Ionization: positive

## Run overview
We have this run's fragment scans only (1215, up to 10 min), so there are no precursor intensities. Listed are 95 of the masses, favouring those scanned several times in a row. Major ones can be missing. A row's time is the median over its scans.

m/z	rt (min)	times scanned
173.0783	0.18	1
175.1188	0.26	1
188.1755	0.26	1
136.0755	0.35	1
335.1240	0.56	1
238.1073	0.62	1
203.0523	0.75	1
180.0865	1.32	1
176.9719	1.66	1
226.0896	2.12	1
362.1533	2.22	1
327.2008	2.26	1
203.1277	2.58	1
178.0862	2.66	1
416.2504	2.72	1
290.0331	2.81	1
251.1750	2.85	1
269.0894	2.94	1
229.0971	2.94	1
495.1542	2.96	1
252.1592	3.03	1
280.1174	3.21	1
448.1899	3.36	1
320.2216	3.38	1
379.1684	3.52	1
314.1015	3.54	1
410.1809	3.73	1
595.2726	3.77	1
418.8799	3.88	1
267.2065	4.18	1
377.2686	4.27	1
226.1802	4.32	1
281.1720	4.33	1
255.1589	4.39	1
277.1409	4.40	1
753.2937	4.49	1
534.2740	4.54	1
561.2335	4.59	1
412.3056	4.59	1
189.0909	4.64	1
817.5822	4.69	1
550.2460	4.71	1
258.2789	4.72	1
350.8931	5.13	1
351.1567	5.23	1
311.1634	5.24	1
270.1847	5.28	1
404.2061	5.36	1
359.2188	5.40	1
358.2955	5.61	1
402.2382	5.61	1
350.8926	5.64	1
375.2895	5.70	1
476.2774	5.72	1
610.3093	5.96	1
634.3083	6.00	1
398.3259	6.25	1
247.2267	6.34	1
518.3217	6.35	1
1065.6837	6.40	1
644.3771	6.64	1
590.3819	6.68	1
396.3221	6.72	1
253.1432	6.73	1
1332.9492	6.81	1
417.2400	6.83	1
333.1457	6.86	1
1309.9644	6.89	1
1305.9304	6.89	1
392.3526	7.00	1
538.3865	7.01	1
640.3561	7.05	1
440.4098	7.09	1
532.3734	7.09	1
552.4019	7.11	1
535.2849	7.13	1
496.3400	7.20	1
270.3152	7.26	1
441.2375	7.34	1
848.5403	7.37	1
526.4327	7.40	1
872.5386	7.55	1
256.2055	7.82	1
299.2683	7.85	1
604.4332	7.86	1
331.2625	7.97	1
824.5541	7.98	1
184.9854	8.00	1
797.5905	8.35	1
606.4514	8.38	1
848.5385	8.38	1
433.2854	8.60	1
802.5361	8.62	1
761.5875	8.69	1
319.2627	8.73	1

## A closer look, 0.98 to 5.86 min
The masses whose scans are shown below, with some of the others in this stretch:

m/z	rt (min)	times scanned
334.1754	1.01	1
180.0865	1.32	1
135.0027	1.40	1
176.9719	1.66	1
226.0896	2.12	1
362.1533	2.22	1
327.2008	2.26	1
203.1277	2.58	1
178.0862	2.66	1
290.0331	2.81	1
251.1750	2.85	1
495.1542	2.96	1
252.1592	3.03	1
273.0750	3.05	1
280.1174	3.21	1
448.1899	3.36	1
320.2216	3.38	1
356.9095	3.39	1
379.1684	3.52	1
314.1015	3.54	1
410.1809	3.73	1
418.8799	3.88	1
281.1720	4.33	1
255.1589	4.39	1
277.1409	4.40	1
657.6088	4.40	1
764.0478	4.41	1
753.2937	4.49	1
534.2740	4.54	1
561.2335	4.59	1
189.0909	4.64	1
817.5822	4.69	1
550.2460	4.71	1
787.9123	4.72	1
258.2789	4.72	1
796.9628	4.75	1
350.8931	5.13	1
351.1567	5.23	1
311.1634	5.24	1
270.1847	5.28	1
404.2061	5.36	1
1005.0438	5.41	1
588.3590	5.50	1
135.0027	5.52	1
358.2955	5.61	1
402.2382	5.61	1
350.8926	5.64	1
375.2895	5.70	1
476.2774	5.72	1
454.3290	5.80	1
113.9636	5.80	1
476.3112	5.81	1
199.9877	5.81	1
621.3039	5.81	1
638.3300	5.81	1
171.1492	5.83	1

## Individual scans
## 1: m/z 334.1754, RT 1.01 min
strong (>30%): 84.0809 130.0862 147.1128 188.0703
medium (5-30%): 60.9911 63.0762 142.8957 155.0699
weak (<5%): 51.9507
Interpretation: Best ion formula, uncertain: C17H24N3O4+. (p = 0.66).
Fragment ions:
- 60.9911: CHO3+
- 84.0809: C5H10N+
- 130.0862: C6H12NO2+
- 147.1128: C6H15N2O2+
- 155.0699: C8H11O3+
- 188.0703: C11H10NO2+

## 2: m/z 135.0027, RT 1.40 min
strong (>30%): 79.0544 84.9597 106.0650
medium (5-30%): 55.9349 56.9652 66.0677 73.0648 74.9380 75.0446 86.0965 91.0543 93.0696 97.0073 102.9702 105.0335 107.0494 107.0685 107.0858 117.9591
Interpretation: Not annotated.

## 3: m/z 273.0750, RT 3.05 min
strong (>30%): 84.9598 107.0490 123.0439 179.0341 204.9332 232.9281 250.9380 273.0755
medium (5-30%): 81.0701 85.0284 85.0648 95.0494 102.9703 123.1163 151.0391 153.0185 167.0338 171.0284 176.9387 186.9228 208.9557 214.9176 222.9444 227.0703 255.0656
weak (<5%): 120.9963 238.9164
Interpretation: Likely formula C15H12O5 ([M+H]+, ion C15H13O5+). (p = 0.95). Likely class: Isoflavonoids.
Fragment ions:
- 85.0284: C4H5O2+
- 95.0494: C6H7O+
- 107.0490: C7H7O+
- 123.0439: C7H7O2+
- 151.0391: C8H7O3+
- 153.0185: C7H5O4+
- 167.0338: C8H7O4+
- 171.0284: C7H7O5+
- 179.0341: C9H7O4+
- 227.0703: C14H11O3+
- 255.0656: C15H11O4+
- 273.0755: precursor
Structure candidates for C15H12O5 [M+H]+, most likely first:
- BIDD:ER0071, O=C1c2c(O)cc(O)cc2OCC1c1ccc(O)cc1, p=0.59
- 6-Hydroxydihydrodaidzein, O=C1c2cc(O)c(O)cc2OCC1c1ccc(O)cc1, p=0.04
- none of these, p=0.37

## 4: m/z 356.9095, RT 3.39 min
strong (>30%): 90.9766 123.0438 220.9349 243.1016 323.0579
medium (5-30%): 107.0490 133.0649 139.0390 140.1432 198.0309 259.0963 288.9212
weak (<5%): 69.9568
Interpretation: Low-mass fragments fit 140.1432 C9H18N+, 139.0390 C7H7O3+, 123.0438 C7H7O2+, 107.0490 C7H7O+.

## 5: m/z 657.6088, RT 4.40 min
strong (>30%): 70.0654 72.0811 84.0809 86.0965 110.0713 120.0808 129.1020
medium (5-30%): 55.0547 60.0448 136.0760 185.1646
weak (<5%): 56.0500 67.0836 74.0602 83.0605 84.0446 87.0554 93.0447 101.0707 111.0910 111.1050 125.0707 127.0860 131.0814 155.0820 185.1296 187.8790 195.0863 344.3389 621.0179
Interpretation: Low-mass fragments fit 136.0760 C8H10NO+, 129.1020 C6H13N2O+, 120.0808 C8H10N+, 110.0713 C5H8N3+, 86.0965 C5H12N+, 84.0809 C5H10N+, 72.0811 C4H10N+, 70.0654 C4H8N+, 60.0448 C2H6NO+, 55.0547 C4H7+.

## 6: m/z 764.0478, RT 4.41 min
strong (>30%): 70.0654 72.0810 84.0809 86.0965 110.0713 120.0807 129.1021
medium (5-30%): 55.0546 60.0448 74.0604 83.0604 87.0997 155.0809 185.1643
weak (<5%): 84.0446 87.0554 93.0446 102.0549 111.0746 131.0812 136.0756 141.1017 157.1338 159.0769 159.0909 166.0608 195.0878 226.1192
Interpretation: Low-mass fragments fit 129.1021 C6H13N2O+, 120.0807 C8H10N+, 110.0713 C5H8N3+, 86.0965 C5H12N+, 84.0809 C5H10N+, 83.0604 C4H7N2+, 74.0604 C3H8NO+, 72.0810 C4H10N+, 70.0654 C4H8N+, 60.0448 C2H6NO+, 55.0546 C4H7+.

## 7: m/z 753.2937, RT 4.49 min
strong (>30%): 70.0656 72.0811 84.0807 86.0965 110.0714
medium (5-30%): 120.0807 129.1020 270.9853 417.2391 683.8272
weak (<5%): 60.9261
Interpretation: Low-mass fragments fit 129.1020 C6H13N2O+, 120.0807 C8H10N+, 110.0714 C5H8N3+, 86.0965 C5H12N+, 84.0807 C5H10N+, 72.0811 C4H10N+, 70.0656 C4H8N+.

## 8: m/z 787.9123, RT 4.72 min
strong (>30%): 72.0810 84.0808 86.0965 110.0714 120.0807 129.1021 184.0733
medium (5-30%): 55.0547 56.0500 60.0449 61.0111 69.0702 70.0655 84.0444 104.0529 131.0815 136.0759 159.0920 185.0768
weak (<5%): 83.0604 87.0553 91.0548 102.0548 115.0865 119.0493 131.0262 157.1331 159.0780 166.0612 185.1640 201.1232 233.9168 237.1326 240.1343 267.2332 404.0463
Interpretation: Low-mass fragments fit 159.0920 C10H11N2+, 136.0759 C8H10NO+, 131.0815 C5H11N2O2+, 129.1021 C6H13N2O+, 120.0807 C8H10N+, 110.0714 C5H8N3+, 86.0965 C5H12N+, 84.0808 C5H10N+, 84.0444 C4H6NO+, 72.0810 C4H10N+, 70.0655 C4H8N+, 69.0702 C5H9+, 60.0449 C2H6NO+, 56.0500 C3H6N+, 55.0547 C4H7+.

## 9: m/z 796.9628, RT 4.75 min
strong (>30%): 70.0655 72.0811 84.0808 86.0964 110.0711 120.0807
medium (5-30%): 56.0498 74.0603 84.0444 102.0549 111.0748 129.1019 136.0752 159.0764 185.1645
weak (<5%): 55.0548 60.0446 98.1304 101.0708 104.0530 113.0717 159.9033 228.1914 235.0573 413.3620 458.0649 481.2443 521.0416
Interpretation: Low-mass fragments fit 159.0764 C6H11N2O3+, 120.0807 C8H10N+, 110.0711 C5H8N3+, 102.0549 C4H8NO2+, 86.0964 C5H12N+, 84.0808 C5H10N+, 84.0444 C4H6NO+, 74.0603 C3H8NO+, 72.0811 C4H10N+, 70.0655 C4H8N+, 56.0498 C3H6N+.

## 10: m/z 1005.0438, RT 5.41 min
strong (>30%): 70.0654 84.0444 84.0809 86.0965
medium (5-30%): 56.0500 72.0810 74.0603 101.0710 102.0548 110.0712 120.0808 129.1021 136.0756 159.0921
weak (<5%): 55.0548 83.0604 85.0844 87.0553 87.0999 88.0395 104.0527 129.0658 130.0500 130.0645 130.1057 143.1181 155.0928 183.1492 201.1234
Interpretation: Low-mass fragments fit 159.0921 C10H11N2+, 136.0756 C8H10NO+, 129.1021 C6H13N2O+, 120.0808 C8H10N+, 110.0712 C5H8N3+, 102.0548 C4H8NO2+, 101.0710 C4H9N2O+, 86.0965 C5H12N+, 84.0809 C5H10N+, 84.0444 C4H6NO+, 74.0603 C3H8NO+, 72.0810 C4H10N+, 70.0654 C4H8N+, 56.0500 C3H6N+.

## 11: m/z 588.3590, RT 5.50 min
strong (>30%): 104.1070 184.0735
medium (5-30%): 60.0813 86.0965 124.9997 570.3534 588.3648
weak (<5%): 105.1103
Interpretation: Low-mass fragments fit 104.1070 C5H14NO+, 86.0965 C5H12N+, 60.0813 C3H10N+.

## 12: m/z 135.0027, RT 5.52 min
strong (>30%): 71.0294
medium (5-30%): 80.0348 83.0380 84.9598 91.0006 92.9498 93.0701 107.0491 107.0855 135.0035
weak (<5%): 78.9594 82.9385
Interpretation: No confident match or formula.

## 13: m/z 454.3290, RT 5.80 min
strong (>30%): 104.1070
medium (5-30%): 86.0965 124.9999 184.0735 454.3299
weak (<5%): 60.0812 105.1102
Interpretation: Probably LPC O-14:0, C22H48NO6P, as [M+H]+. (p = 0.80).
Fragment ions:
- 86.0965: C5H12N+
- 104.1070: C5H14NO+
- 124.9999: C2H6O4P+
- 184.0735: C5H15NO4P+
- 454.3299: precursor

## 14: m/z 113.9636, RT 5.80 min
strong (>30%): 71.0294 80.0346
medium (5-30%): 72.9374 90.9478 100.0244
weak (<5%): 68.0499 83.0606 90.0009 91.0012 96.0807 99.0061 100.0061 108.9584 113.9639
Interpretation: Probably not a sample metabolite as such: iron adduct ion, FeC2H4NO+. A better scan would help confirm this. (p = 0.95)

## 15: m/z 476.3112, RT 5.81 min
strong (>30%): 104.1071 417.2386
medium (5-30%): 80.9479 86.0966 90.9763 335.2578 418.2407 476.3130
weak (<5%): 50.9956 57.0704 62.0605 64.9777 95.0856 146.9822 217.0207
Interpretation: Elutes with scan 13, and the two masses fit one molecule, C22H48NO6P, as [M+H]+ there and [M+Na]+ here. Probably LPC O-14:0, C22H48NO6P, as [M+Na]+. (p = 0.83).
Fragment ions:
- 62.0605: C2H8NO+
- 86.0966: C5H12N+
- 104.1071: C5H14NO+
- 335.2578: C21H35O3+
- 417.2386: C19H39NaO6P+
- 476.3130: precursor

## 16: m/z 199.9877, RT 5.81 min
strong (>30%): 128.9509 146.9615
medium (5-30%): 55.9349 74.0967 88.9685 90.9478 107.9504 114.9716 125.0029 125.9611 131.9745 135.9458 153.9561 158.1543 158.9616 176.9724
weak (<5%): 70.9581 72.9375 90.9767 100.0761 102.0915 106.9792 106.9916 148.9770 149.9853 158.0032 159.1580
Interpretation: Reads as inorganic or metal-containing ion. (p = 0.80)

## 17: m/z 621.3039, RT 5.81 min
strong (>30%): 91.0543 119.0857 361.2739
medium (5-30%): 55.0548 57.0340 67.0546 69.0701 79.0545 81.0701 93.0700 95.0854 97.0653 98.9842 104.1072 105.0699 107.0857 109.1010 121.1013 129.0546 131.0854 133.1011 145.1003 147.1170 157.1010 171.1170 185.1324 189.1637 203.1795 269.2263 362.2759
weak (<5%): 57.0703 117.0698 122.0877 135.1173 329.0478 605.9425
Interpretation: Tentatively the lipid LPI 20:4 (C29H49O12P, [M+H]+). (p = 0.55).
Fragment ions:
- 55.0548: C4H7+
- 57.0340: C3H5O+
- 67.0546: C5H7+
- 69.0701: C5H9+
- 79.0545: C6H7+
- 81.0701: C6H9+
- 91.0543: C7H7+
- 93.0700: C7H9+
- 95.0854: C7H11+
- 97.0653: C6H9O+
- 98.9842: H4O4P+
- 105.0699: C8H9+
- 107.0857: C8H11+
- 109.1010: C8H13+
- 117.0698: C9H9+
- 119.0857: C9H11+
- 121.1013: C9H13+
- 129.0546: C6H9O3+
- 131.0854: C10H11+
- 133.1011: C10H13+
- 145.1003: C11H13+
- 147.1170: C11H15+
- 157.1010: C12H13+
- 171.1170: C13H15+
- 185.1324: C14H17+
- 189.1637: C14H21+
- 203.1795: C15H23+
- 269.2263: C20H29+
- 361.2739: C23H37O3+

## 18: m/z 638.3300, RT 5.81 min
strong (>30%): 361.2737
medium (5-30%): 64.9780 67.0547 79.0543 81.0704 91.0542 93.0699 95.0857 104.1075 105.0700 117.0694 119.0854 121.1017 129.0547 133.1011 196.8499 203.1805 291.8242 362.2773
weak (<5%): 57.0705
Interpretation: Appears at about the same time as scan 17, and together they fit one molecule, C29H49O12P, as [M+H]+ there and [M+NH4]+ here. Probably LPI 20:4, C29H49O12P, as [M+NH4]+. (p = 0.84).
Fragment ions:
- 57.0705: C4H9+
- 67.0547: C5H7+
- 79.0543: C6H7+
- 81.0704: C6H9+
- 91.0542: C7H7+
- 93.0699: C7H9+
- 95.0857: C7H11+
- 105.0700: C8H9+
- 117.0694: C9H9+
- 119.0854: C9H11+
- 121.1017: C9H13+
- 129.0547: C6H9O3+
- 133.1011: C10H13+
- 361.2737: C23H37O3+

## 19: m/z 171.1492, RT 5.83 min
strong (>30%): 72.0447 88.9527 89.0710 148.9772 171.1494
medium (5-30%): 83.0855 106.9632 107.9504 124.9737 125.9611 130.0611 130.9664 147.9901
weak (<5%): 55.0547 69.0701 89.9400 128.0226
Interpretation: Likely formula C9H18N2O ([M+H]+, ion C9H19N2O+). Some main peaks are unassigned, so the spectrum may be mixed.

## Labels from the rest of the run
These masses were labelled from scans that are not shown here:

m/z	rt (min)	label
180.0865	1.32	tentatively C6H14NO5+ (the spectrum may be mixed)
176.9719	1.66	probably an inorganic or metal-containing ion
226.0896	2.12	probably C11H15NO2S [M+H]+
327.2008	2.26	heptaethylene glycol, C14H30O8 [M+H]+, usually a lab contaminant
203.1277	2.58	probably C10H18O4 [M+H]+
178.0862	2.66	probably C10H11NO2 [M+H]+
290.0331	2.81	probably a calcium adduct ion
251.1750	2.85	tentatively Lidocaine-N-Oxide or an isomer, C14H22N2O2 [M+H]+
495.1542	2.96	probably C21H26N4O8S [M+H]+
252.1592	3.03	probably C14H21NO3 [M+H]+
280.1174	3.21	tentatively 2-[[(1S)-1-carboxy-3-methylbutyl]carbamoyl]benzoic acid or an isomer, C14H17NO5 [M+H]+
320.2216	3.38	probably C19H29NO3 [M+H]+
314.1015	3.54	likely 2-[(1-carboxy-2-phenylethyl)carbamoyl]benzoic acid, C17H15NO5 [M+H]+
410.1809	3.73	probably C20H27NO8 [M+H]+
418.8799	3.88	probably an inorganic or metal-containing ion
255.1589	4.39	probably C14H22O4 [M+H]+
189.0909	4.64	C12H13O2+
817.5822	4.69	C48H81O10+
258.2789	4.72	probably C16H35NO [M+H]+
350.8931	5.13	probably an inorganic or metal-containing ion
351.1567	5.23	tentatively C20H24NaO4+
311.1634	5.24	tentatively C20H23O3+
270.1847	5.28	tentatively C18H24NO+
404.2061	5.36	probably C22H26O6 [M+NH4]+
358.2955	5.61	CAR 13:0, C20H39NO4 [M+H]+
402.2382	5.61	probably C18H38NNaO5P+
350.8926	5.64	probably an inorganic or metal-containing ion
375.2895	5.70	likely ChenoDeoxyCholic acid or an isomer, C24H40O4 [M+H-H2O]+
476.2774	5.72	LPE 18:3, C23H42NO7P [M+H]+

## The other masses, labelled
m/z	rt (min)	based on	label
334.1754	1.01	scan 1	tentatively C17H24N3O4+
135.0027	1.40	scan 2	unassigned
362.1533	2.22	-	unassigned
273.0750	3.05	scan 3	probably C15H12O5 [M+H]+
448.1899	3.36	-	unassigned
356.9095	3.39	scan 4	unassigned
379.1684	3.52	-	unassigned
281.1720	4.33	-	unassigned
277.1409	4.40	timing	probably [M+Na]+ of the molecule that gives 255.1589 (C14H22O4)
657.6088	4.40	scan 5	unassigned
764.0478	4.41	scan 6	unassigned
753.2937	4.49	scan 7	unassigned
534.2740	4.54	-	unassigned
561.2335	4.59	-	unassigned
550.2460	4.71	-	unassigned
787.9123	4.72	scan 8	unassigned
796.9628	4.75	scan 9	unassigned
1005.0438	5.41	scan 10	unassigned
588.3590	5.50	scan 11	unassigned
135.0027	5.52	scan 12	unassigned
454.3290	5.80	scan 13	likely LPC O-14:0, C22H48NO6P [M+H]+
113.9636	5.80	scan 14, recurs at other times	probably an iron adduct ion (perhaps background, or a peak's tail)
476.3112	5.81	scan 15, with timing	probably [M+Na]+ of the molecule that gives 454.3290 (likely LPC O-14:0)
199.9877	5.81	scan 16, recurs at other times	probably an inorganic or metal-containing ion (perhaps background, or a peak's tail)
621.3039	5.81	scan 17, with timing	probably [M+H]+ of the molecule that gives 638.3300 (likely LPI 20:4)
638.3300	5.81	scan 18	likely LPI 20:4, C29H49O12P [M+NH4]+
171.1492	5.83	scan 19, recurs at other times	probably C9H18N2O [M+H]+ (the spectrum may be mixed) (perhaps background, or a peak's tail)

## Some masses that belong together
- At 4.39 min, 2 masses probably come from one molecule, C14H22O4: 255.1589 [M+H]+ and 277.1409 [M+Na]+.
- At 5.80 min, 2 masses probably come from one molecule, likely LPC O-14:0 (C22H48NO6P): 454.3290 [M+H]+ and 476.3112 [M+Na]+.
- At 5.81 min, 2 masses probably come from one molecule, likely LPI 20:4 (C29H49O12P): 638.3300 [M+NH4]+ and 621.3039 [M+H]+.